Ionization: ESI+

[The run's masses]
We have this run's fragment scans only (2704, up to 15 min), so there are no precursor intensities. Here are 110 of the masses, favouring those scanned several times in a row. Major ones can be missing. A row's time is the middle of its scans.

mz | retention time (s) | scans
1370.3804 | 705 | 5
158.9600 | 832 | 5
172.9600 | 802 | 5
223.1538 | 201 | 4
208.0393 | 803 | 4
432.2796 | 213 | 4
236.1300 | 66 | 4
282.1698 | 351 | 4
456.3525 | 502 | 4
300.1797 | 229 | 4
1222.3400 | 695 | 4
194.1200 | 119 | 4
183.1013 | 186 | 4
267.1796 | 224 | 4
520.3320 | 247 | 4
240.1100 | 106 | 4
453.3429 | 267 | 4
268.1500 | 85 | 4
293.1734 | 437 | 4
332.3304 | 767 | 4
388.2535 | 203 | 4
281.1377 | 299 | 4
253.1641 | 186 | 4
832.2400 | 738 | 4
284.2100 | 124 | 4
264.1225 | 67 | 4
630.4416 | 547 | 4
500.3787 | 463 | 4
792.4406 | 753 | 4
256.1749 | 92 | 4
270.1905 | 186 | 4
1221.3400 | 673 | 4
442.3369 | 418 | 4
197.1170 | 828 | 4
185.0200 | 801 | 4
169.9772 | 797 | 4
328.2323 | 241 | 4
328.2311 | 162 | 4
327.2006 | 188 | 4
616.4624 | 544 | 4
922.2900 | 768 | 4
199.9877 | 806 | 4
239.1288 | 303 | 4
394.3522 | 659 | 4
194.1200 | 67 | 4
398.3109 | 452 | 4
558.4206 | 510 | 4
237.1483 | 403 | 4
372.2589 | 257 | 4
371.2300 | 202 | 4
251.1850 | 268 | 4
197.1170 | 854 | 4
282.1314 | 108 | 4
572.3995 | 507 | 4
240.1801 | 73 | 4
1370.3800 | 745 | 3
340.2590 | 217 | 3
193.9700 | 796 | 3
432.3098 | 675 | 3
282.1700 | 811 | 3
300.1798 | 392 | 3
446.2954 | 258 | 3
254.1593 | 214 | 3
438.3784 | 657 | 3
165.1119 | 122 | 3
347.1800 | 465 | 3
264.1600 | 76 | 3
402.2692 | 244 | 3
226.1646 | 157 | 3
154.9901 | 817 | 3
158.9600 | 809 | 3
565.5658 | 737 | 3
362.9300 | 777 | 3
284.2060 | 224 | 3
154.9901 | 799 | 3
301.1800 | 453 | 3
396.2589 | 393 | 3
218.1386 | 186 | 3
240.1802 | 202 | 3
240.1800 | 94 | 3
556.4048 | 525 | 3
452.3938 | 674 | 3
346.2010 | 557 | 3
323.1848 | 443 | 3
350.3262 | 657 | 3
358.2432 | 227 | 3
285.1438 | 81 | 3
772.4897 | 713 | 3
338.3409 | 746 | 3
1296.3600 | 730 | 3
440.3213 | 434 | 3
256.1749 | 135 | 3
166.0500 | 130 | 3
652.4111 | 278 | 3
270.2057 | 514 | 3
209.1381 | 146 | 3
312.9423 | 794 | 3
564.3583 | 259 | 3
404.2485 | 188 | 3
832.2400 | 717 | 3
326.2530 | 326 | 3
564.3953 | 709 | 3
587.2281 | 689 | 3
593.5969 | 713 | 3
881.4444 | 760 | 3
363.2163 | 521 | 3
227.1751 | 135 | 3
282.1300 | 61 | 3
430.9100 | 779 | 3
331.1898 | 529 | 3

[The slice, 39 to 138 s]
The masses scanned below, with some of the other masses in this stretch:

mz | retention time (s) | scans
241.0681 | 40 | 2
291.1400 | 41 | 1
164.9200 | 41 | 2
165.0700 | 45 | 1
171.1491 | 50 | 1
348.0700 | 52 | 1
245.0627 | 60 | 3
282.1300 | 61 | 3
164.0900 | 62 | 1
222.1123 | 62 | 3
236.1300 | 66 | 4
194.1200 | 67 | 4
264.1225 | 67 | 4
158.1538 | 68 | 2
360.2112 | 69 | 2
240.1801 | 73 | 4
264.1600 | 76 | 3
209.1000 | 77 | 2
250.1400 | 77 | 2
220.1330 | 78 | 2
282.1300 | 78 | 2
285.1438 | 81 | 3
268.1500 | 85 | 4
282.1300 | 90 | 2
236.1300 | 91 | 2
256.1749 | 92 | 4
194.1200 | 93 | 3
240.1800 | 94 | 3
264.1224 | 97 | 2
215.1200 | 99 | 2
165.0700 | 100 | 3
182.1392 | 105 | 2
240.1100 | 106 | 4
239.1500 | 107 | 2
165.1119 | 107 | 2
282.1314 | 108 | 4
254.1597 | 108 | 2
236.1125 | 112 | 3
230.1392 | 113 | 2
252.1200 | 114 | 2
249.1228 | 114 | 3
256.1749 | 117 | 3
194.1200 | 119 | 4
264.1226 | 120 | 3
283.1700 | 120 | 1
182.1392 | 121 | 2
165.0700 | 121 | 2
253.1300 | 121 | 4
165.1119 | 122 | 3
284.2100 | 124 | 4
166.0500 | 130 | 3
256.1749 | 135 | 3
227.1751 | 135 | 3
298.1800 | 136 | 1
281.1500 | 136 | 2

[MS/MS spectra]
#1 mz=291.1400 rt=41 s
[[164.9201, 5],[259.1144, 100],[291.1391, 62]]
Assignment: Neutral losses: CH4O to 259.1144. Formula candidates: C17H23O2S+ 0.10. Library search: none.

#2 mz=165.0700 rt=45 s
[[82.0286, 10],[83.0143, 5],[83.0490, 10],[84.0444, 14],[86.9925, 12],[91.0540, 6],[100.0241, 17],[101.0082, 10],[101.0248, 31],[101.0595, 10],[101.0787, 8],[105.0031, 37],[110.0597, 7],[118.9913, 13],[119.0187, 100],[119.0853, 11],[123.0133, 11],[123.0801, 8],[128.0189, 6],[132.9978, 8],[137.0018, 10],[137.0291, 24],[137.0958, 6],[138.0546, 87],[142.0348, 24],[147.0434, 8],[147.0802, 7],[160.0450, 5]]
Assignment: Low-mass fragments fit 101.0595 C5H9O2+. Formula: undetermined. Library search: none.

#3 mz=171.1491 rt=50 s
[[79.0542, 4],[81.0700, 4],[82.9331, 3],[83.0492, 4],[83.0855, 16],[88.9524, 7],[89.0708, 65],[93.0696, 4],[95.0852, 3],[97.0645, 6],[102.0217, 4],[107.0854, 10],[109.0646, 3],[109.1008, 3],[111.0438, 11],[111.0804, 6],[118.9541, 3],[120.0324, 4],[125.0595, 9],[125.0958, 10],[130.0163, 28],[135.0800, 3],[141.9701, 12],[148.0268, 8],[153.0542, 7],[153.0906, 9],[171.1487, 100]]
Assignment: Likely formula C9H18N2O ([M+H]+, ion C9H19N2O+). Confidence 0.89.
Peak formulas, by exact mass:
79.0542: C6H7+
81.0700: C6H9+ (loss of C3H10N2O)
83.0492: C5H7O+ (loss of C4H12N2)
83.0855: C6H11+ (loss of C3H8N2O)
89.0708: C3H9N2O+ (loss of C6H10)
93.0696: C7H9+
95.0852: C7H11+ (loss of C2H8N2O)
97.0645: C6H9O+ (loss of C3H10N2)
107.0854: C8H11+
109.1008: C8H13+ (loss of CH6N2O)
111.0804: C7H11O+ (loss of C2H8N2)
125.0958: C8H13O+ (loss of CH6N2)
171.1487: C9H19N2O+ precursor

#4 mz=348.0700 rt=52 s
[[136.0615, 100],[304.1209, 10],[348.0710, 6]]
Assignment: Tentatively adenosine 5'-monophosphate, Nc1ncnc2c1ncn2C1OC(COP(=O)(O)O)C(O)C1O or a related isomer (C10H14N5O7P, [M+H]+). Confidence 0.63.
Peak formulas, by exact mass:
136.0615: C5H6N5+
348.0710: C10H15N5O7P+ precursor
Candidates for C10H14N5O7P [M+H]+, with the chance of each:
adenosine 5'-monophosphate, Nc1ncnc2c1ncn2C1OC(COP(=O)(O)O)C(O)C1O (0.43)
2'-Adenylic acid, Nc1ncnc2c1ncn2C1OC(CO)C(O)C1OP(=O)(O)O (0.05)
3'-AMP, Nc1ncnc2c1ncn2C1OC(CO)C(OP(=O)(O)O)C1O (0.04)
Alpha-adenosine monophosphate, Nc1ncnc2ncn(C3OC(COP(=O)(O)O)C(O)C3O)c12 (0.04)
something else (0.44)

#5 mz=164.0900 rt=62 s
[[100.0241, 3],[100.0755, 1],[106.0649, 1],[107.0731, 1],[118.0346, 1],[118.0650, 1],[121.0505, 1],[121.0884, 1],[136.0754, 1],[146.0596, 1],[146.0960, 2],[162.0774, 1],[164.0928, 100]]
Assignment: Low-mass fragments fit 100.0755 C5H10NO+. Formula: undetermined. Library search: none.

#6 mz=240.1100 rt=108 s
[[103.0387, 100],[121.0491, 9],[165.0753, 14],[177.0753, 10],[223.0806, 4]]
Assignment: Low-mass fragments fit 103.0387 C4H7O3+. Formula: undetermined. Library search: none.

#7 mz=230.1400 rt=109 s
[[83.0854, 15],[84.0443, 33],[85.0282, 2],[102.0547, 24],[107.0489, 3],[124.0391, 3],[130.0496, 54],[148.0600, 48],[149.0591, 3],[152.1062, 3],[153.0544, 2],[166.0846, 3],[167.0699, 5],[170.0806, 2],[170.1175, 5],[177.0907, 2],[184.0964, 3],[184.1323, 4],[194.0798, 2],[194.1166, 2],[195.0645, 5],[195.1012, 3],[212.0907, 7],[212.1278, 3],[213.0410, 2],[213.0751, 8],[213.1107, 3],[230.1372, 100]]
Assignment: Low-mass fragments fit 170.1175 C9H16NO2+, 148.0600 C5H10NO4+, 130.0496 C5H8NO3+, 102.0547 C4H8NO2+, 84.0443 C4H6NO+, 83.0854 C6H11+. Often a marker: 84.0443 (glutamate or glutamine fragment); isomers are possible. Formula: undetermined. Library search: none.

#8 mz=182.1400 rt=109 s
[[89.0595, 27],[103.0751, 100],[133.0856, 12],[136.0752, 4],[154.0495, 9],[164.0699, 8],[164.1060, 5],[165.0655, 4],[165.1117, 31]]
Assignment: Low-mass fragments fit 165.1117 C7H17O4+. Formula: undetermined. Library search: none.

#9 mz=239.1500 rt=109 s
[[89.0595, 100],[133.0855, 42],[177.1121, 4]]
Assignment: Low-mass fragments fit 89.0595 C4H9O2+. Often a marker: 89.0595 (polyethylene glycol unit); isomers are possible. Formula: undetermined. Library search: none.

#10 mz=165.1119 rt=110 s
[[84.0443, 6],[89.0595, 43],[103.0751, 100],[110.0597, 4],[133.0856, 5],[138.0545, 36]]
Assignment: [M+H]+ of C7H16O4, probably Triethylene glycol monomethyl ether, COCCOCCOCCO. Confidence 0.75.
Peak formulas, by exact mass:
89.0595: C4H9O2+ (loss of C3H8O2)
103.0751: C5H11O2+ from *CCOCCOC
Candidates for C7H16O4 [M+H]+, with the chance of each:
Triethylene glycol monomethyl ether, COCCOCCOCCO (0.75)
something else (0.25)

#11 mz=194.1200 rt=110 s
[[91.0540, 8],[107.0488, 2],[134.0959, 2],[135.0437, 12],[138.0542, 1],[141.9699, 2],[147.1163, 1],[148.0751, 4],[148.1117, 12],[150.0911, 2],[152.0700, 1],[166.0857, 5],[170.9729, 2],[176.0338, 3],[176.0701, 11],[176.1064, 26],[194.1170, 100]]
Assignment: Likely formula C11H15NO2 ([M+H]+, ion C11H16NO2+). Confidence 0.79.
Peak formulas, by exact mass:
91.0540: C7H7+
107.0488: C7H7O+ (loss of C4H9NO)
134.0959: C9H12N+ (loss of C2H4O2)
135.0437: C8H7O2+ (loss of C3H9N)
138.0542: C7H8NO2+ (loss of C4H8)
148.0751: C9H10NO+ (loss of C2H6O)
148.1117: C10H14N+ (loss of CH2O2)
150.0911: C9H12NO+ (loss of C2H4O)
152.0700: C8H10NO2+ (loss of C3H6)
166.0857: C9H12NO2+ (loss of C2H4)
176.1064: C11H14NO+ (loss of H2O)
194.1170: C11H16NO2+ precursor

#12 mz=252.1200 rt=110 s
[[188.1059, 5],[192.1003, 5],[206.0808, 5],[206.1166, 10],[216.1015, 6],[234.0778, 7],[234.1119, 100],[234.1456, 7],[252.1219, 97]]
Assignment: Ion formula probably C13H18NO4+. Confidence 0.79.
Peak formulas, by exact mass:
188.1059: C12H14NO+ (loss of CH2O2 + H2O)
206.0808: C11H12NO3+ (loss of C2H6O)
206.1166: C12H16NO2+ (loss of CH2O2)
216.1015: C13H14NO2+ (loss of 2 H2O)
234.1119: C13H16NO3+ (loss of H2O)
252.1219: C13H18NO4+ precursor

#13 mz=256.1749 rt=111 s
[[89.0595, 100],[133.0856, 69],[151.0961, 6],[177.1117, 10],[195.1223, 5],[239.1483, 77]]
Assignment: [M+NH4]+ of C10H22O6; best candidate, uncertain: pentaethylene glycol, OCCOCCOCCOCCOCCO. Confidence 0.51.
Peak formulas, by exact mass:
89.0595: C4H9O2+
151.0961: C6H15O4+
177.1117: C8H17O4+
195.1223: C8H19O5+ (loss of C2H7NO)
239.1483: C10H23O6+ (loss of NH3)
Candidates for C10H22O6 [M+NH4]+, with the chance of each:
pentaethylene glycol, OCCOCCOCCOCCOCCO (0.51)
something else (0.49)

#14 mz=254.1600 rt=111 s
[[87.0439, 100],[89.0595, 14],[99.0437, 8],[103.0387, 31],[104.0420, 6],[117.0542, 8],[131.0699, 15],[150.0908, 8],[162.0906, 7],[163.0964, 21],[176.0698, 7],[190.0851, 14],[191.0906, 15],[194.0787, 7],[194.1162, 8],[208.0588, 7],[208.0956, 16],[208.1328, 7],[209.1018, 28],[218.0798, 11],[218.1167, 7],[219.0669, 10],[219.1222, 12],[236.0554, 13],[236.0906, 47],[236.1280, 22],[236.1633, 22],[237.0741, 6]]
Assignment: Likely formula C10H20O6 ([M+NH4]+, ion C10H24NO6+). Confidence 0.75.
Peak formulas, by exact mass:
87.0439: C4H7O2+
89.0595: C4H9O2+
99.0437: C5H7O2+
103.0387: C4H7O3+
117.0542: C5H9O3+
131.0699: C6H11O3+
150.0908: C9H12NO+
163.0964: C7H15O4+ (loss of C3H9NO2)
191.0906: C8H15O5+
209.1018: C8H17O6+ (loss of C2H7N)
219.1222: C10H19O5+ (loss of H2O + NH3)

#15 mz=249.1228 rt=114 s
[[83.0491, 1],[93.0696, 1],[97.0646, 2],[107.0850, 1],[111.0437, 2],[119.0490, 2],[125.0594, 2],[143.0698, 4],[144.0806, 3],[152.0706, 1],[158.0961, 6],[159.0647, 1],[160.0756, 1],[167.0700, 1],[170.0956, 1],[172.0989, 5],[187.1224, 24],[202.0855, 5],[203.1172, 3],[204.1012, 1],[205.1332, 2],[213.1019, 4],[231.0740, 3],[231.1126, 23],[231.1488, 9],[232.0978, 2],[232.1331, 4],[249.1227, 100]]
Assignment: Likely formula C13H16N2O3 ([M+H]+, ion C13H17N2O3+). A better scan would help confirm this. Confidence 0.80.
Peak formulas, by exact mass:
83.0491: C5H7O+
93.0696: C7H9+
97.0646: C6H9O+
107.0850: C8H11+
111.0437: C6H7O2+
119.0490: C8H7O+
125.0594: C7H9O2+
143.0698: C7H11O3+
144.0806: C10H10N+
152.0706: C8H10NO2+ (loss of C5H7NO)
158.0961: C11H12N+ (loss of C2H5NO3)
160.0756: C10H10NO+ (loss of C3H7NO2)
167.0700: C9H11O3+ (loss of C4H6N2)
170.0956: C12H12N+ (loss of CH5NO3)
172.0989: C11H12N2+•
187.1224: C12H15N2+ (loss of CH2O3)
202.0855: C12H12NO2+ (loss of CH5NO)
203.1172: C12H15N2O+ (loss of CH2O2)
204.1012: C12H14NO2+ (loss of CH3NO)
205.1332: C12H17N2O+ (loss of CO2)
213.1019: C13H13N2O+ (loss of 2 H2O)
231.1126: C13H15N2O2+ (loss of H2O)
249.1227: C13H17N2O3+ precursor

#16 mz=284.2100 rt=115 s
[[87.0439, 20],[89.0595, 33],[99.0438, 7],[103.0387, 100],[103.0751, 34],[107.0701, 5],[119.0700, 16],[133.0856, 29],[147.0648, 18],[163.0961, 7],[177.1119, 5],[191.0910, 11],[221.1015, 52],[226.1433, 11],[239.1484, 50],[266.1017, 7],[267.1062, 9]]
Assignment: Formula: undetermined. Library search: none.

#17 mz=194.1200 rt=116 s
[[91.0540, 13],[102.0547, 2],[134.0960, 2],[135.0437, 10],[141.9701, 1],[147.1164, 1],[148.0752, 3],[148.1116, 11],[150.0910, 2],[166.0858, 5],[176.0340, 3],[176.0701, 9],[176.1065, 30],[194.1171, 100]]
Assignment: Likely formula C11H15NO2 ([M+H]+, ion C11H16NO2+). Confidence 0.79.
Peak formulas, by exact mass:
91.0540: C7H7+
102.0547: C4H8NO2+ (loss of C7H8)
134.0960: C9H12N+ (loss of C2H4O2)
135.0437: C8H7O2+ (loss of C3H9N)
148.0752: C9H10NO+ (loss of C2H6O)
148.1116: C10H14N+ (loss of CH2O2)
150.0910: C9H12NO+ (loss of C2H4O)
166.0858: C9H12NO2+ (loss of C2H4)
176.1065: C11H14NO+ (loss of H2O)
194.1171: C11H16NO2+ precursor

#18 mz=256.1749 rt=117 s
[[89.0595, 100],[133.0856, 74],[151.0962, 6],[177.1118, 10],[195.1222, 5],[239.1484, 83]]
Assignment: [M+NH4]+ of C10H22O6; best candidate, uncertain: pentaethylene glycol, OCCOCCOCCOCCOCCO. Confidence 0.51.
Peak formulas, by exact mass:
89.0595: C4H9O2+
151.0962: C6H15O4+
177.1118: C8H17O4+
195.1222: C8H19O5+ (loss of C2H7NO)
239.1484: C10H23O6+ (loss of NH3)
Candidates for C10H22O6 [M+NH4]+, with the chance of each:
pentaethylene glycol, OCCOCCOCCOCCOCCO (0.51)
something else (0.49)

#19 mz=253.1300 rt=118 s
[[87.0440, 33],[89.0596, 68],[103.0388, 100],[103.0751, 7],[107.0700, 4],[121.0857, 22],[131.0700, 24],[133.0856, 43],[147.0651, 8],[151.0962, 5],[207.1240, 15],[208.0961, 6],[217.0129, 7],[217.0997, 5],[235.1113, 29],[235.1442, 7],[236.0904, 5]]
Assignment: Neutral losses: CH2O2 to 207.1240. Low-mass fragments fit 147.0651 C6H11O4+, 131.0700 C6H11O3+, 103.0751 C5H11O2+, 103.0388 C4H7O3+, 89.0596 C4H9O2+, 87.0440 C4H7O2+. Often a marker: 89.0596 (polyethylene glycol unit); isomers are possible. Formula: undetermined. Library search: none.

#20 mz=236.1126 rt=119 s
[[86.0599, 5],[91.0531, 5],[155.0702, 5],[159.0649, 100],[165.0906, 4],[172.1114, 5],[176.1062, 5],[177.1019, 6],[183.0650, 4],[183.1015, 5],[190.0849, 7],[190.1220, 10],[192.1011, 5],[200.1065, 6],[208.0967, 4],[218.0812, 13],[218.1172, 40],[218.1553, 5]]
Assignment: [M+NH4]+ of C9H14O6, probably triacetin, CC(=O)OCC(COC(C)=O)OC(C)=O. Confidence 0.78.
Peak formulas, by exact mass:
91.0531: C7H7+
155.0702: C8H11O3+
159.0649: C7H11O4+ (loss of C2H7NO2)
183.0650: C9H11O4+ (loss of 2 H2O + NH3)
Candidates for C9H14O6 [M+NH4]+, with the chance of each:
triacetin, CC(=O)OCC(COC(C)=O)OC(C)=O (0.78)
1,1-diacetyloxypropan-2-yl acetate, CC(=O)OC(C)C(OC(C)=O)OC(C)=O (0.04)
something else (0.18)

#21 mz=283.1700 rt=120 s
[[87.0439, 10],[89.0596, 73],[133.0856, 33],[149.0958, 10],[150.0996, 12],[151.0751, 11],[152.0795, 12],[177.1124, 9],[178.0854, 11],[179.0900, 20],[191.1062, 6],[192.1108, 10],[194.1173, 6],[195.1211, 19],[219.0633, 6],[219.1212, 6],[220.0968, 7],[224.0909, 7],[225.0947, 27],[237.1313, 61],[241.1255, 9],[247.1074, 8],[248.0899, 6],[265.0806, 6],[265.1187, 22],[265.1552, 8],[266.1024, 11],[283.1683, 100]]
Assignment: Low-mass fragments fit 151.0751 C9H11O2+, 149.0958 C10H13O+, 89.0596 C4H9O2+, 87.0439 C4H7O2+. Often a marker: 89.0596 (polyethylene glycol unit); isomers are possible. Formula: undetermined. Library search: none.

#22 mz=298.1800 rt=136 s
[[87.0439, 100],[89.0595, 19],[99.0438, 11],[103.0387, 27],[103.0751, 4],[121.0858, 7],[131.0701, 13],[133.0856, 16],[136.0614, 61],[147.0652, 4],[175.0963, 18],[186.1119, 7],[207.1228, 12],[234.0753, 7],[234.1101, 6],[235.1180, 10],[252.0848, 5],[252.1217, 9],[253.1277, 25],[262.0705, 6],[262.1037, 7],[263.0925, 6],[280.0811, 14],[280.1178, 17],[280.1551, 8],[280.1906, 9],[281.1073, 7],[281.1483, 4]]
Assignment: Low-mass fragments fit 136.0614 C5H6N5+, 99.0438 C5H7O2+, 89.0595 C4H9O2+, 87.0439 C4H7O2+. Often a marker: 136.0614 (protonated adenine), 89.0595 (polyethylene glycol unit); isomers are possible. Formula: undetermined. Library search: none.

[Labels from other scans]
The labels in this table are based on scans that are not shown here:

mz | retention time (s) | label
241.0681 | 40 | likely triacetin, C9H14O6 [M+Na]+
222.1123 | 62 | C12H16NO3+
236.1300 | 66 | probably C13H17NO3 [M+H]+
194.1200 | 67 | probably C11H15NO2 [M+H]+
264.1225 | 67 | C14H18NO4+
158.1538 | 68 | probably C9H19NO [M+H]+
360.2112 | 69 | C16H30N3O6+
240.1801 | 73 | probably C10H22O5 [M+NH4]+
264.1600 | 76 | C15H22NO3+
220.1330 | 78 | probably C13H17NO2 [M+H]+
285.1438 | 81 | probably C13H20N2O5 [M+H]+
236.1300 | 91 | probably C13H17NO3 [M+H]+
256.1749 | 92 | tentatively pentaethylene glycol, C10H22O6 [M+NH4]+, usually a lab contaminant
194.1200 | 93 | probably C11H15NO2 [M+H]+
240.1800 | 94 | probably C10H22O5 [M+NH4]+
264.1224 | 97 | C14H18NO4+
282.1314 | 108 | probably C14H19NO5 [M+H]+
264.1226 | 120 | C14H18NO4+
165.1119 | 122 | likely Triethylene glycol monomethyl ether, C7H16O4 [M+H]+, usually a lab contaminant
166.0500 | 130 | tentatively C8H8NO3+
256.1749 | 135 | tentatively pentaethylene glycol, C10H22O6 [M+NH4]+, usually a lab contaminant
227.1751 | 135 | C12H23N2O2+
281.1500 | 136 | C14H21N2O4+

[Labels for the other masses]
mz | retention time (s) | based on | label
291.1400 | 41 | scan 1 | unknown
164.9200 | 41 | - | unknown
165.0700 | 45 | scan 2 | unknown
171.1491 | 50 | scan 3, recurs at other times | probably C9H18N2O [M+H]+ (perhaps background, or a peak's tail)
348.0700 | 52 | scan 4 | tentatively adenosine 5'-monophosphate or an isomer, C10H14N5O7P [M+H]+
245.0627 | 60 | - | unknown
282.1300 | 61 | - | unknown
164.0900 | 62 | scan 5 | unknown
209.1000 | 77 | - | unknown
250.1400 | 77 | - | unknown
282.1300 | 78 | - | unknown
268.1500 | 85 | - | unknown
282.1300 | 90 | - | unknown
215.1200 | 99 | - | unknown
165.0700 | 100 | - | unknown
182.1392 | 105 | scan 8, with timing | probably [M+NH4]+ of the molecule that gives 165.1119 (likely Triethylene glycol monomethyl ether), usually a lab contaminant
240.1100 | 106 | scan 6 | unknown
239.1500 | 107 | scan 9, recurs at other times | unknown (perhaps background, or a peak's tail)
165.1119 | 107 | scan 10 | likely Triethylene glycol monomethyl ether, C7H16O4 [M+H]+, usually a lab contaminant
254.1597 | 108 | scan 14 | probably C10H20O6 [M+NH4]+
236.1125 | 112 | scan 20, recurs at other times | likely triacetin, C9H14O6 [M+NH4]+ (perhaps background, or a peak's tail)
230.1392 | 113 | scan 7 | unknown
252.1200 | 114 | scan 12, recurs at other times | tentatively C13H18NO4+ (perhaps background, or a peak's tail)
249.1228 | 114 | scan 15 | probably C13H16N2O3 [M+H]+
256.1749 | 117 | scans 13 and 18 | tentatively pentaethylene glycol, C10H22O6 [M+NH4]+, usually a lab contaminant
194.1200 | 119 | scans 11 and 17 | probably C11H15NO2 [M+H]+
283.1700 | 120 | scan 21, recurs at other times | unknown (perhaps background, or a peak's tail)
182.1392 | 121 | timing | probably [M+NH4]+ of the molecule that gives 165.1119 (likely Triethylene glycol monomethyl ether), usually a lab contaminant
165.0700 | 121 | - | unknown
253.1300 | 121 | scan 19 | unknown
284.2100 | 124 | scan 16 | unknown
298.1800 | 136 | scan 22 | unknown

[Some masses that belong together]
- At 107 s, 2 masses probably come from one molecule, likely Triethylene glycol monomethyl ether (C7H16O4), usually a lab contaminant: 165.1119 [M+H]+ and 182.1392 [M+NH4]+.
- At 122 s, 2 masses probably come from one molecule, likely Triethylene glycol monomethyl ether (C7H16O4), usually a lab contaminant: 165.1119 [M+H]+ and 182.1392 [M+NH4]+.